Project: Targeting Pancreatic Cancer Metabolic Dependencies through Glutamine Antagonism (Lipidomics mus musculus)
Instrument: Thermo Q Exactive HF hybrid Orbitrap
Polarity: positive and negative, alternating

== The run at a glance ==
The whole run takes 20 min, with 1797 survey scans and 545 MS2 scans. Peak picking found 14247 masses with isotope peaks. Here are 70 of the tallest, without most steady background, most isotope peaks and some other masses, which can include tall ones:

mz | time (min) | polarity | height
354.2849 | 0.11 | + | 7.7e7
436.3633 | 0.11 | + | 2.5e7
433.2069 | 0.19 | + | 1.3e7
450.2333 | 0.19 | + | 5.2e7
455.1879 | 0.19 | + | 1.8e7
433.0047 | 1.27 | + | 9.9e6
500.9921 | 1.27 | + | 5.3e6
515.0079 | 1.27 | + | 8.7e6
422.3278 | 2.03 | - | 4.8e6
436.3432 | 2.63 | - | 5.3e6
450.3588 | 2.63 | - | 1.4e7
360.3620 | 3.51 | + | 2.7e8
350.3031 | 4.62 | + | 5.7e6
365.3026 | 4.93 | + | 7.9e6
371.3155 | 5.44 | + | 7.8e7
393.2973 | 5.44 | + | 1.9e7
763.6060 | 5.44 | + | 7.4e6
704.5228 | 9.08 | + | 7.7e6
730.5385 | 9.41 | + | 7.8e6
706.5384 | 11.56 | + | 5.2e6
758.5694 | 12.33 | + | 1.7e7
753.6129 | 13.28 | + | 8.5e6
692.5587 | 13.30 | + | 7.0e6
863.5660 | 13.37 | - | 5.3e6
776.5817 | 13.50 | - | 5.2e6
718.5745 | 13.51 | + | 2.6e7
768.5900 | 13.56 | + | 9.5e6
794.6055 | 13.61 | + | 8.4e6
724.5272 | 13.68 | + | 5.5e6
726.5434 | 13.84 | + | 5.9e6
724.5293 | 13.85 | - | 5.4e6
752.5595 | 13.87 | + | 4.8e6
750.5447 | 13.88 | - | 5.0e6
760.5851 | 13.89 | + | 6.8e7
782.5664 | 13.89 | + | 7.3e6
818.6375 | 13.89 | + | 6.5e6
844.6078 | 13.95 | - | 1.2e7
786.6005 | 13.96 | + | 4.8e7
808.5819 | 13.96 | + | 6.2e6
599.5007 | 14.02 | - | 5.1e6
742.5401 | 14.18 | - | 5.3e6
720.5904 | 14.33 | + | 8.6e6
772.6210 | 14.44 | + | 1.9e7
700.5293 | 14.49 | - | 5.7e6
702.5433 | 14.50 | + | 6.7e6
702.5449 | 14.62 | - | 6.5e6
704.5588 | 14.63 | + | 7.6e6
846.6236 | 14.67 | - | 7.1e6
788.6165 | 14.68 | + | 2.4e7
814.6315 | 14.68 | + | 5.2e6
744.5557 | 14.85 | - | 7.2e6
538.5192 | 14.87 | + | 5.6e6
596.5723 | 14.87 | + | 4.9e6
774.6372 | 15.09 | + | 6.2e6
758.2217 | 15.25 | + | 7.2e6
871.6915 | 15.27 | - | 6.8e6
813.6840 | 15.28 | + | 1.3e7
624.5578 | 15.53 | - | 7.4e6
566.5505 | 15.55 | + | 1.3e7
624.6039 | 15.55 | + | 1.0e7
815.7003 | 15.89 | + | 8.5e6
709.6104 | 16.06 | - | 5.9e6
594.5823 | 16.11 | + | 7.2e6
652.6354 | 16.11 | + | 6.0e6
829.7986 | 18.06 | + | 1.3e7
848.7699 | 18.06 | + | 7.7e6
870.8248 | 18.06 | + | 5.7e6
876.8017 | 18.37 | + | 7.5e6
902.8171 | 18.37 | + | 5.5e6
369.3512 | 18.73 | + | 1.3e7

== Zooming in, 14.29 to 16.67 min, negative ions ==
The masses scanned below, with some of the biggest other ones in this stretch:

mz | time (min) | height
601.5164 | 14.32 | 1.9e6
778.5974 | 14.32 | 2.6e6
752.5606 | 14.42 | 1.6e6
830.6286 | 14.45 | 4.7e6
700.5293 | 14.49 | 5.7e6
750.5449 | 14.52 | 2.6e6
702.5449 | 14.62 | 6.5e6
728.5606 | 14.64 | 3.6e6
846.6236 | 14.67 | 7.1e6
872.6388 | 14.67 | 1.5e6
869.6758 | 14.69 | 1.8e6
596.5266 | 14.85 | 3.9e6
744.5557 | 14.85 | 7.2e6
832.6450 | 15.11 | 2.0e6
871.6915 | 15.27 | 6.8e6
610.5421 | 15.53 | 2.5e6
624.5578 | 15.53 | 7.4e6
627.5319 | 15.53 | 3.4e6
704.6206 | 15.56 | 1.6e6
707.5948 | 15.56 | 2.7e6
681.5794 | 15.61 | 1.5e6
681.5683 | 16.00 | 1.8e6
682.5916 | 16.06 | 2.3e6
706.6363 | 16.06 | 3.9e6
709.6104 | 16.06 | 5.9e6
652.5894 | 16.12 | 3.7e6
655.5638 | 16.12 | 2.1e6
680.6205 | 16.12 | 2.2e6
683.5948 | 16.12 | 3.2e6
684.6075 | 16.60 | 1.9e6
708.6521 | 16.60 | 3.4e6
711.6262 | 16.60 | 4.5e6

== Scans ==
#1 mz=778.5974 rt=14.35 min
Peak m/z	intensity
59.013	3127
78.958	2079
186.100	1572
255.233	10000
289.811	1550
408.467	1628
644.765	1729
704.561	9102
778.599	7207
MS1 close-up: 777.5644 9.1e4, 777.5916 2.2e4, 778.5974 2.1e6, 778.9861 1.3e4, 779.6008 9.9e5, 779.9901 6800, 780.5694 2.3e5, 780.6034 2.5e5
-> The ion is C42H85NO9P-. This scan alone may not settle the call.

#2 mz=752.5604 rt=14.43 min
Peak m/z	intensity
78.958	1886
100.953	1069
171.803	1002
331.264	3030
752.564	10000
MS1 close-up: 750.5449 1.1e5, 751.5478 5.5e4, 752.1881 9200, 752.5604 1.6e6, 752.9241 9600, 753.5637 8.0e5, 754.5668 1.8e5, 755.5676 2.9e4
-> Ion formula probably C43H79NO7P-.

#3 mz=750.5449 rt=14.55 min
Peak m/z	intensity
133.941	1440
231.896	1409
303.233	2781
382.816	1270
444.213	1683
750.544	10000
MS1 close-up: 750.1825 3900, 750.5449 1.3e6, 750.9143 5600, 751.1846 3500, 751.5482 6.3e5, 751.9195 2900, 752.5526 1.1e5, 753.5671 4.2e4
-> Ion formula probably C43H77NO7P-.

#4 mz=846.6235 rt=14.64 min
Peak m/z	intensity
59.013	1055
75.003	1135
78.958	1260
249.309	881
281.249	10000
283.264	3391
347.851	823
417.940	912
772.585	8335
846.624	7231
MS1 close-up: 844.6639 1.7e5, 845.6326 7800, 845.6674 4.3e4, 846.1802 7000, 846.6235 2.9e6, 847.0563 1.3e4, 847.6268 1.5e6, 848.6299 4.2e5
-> Ion formula probably C46H89NO10P-. This spectrum alone may not be enough to confirm it.

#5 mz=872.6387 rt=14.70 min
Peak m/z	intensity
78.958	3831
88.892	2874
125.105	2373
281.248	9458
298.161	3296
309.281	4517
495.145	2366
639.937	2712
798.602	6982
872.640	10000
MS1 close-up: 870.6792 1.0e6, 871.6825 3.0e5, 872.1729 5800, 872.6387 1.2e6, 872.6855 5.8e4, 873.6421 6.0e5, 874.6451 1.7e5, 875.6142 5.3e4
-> The ion is C48H91NO10P-.

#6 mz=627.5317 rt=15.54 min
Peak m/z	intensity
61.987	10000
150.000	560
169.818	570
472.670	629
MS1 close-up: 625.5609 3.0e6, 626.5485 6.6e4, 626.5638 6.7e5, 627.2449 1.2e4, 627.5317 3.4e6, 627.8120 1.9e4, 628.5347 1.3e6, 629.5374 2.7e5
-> Reads as inorganic or metal-containing ion. (p = 0.65)

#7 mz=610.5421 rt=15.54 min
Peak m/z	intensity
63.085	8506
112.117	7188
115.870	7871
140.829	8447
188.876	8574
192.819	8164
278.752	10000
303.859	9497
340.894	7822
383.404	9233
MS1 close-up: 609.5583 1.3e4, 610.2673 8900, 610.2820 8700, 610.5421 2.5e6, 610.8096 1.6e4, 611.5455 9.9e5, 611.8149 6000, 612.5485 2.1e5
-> Reads as inorganic or metal-containing ion. (p = 0.65)

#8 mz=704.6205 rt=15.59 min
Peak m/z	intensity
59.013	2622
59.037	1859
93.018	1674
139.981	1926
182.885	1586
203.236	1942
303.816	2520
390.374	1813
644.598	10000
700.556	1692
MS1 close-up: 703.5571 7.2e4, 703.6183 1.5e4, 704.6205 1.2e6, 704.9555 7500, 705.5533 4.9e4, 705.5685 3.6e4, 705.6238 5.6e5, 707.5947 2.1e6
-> The ion is C44H82NO5-. This scan alone may not settle the call.

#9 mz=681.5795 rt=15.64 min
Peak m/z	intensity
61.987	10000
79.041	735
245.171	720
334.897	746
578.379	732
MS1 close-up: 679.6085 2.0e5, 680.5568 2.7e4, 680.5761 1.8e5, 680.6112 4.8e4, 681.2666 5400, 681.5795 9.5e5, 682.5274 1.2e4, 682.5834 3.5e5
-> Reads as inorganic or metal-containing ion. (p = 0.65)

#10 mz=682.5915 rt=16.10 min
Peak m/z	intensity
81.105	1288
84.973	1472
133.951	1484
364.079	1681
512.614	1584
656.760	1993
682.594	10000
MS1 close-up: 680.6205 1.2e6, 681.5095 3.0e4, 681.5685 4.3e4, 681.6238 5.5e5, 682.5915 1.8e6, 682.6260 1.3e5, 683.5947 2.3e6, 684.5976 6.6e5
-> Reads as inorganic or metal-containing ion. (p = 0.65)

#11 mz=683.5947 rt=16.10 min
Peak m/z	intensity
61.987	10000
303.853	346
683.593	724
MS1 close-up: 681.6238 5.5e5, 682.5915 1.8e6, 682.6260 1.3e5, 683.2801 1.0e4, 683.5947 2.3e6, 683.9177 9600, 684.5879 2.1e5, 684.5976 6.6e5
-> Reads as inorganic or metal-containing ion. (p = 0.65)

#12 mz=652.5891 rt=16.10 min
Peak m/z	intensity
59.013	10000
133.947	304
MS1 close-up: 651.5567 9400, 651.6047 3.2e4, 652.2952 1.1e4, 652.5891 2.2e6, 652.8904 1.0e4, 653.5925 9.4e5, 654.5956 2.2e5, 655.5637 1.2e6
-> Ion formula probably C40H78NO5-.

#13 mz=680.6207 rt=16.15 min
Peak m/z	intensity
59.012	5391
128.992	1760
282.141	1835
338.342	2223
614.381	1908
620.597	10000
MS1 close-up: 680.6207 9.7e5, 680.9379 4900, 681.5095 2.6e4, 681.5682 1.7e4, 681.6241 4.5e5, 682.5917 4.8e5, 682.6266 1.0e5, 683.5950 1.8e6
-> Ion formula probably C42H82NO5-.

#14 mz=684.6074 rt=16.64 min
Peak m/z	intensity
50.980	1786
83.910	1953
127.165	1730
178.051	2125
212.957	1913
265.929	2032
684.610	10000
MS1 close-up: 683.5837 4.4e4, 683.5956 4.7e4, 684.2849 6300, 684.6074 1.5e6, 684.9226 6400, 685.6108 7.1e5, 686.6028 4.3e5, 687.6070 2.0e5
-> Reads as inorganic or metal-containing ion. (p = 0.65)

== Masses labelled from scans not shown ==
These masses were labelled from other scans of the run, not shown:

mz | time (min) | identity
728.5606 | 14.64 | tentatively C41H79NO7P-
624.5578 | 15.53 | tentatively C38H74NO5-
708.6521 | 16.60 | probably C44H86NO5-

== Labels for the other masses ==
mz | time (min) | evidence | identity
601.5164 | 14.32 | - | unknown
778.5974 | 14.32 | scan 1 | probably C42H85NO9P-
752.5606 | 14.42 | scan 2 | tentatively C43H79NO7P-
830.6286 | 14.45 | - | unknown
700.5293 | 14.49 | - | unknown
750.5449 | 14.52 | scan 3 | tentatively C43H77NO7P-
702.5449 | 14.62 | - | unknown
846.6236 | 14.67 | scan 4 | tentatively C46H89NO10P-
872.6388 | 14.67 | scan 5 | probably C48H91NO10P-
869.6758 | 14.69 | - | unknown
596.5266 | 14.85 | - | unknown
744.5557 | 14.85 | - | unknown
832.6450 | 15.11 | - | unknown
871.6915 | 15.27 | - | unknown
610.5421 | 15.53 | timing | probably [M+HCOO]- of the molecule that gives 624.5578 (tentatively C36H71NO3)
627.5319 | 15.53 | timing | probably [M+NO3]- of the molecule that gives 624.5578 (tentatively C36H71NO3)
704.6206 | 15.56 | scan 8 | probably C44H82NO5-
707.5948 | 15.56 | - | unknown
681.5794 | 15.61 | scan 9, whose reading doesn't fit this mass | unknown
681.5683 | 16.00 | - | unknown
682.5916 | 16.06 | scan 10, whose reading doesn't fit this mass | unknown
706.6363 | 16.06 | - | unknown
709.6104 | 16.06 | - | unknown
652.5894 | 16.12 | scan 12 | tentatively C40H78NO5-
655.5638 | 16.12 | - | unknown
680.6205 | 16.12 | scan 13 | tentatively C42H82NO5-
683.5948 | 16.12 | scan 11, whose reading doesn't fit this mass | unknown
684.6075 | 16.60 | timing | probably [M+Cl]- of the molecule that gives 708.6521 (C42H83NO3)
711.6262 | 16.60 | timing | probably [M+NO3]- of the molecule that gives 708.6521 (C42H83NO3)

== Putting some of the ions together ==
- At 15.53 min, 3 masses probably come from one molecule, C36H71NO3: 624.5578 [M+CH3COO]-, 610.5421 [M+HCOO]- and 627.5319 [M+NO3]-.
- At 16.60 min, 3 masses probably come from one molecule, C42H83NO3: 708.6521 [M+CH3COO]-, 684.6075 [M+Cl]- and 711.6262 [M+NO3]-.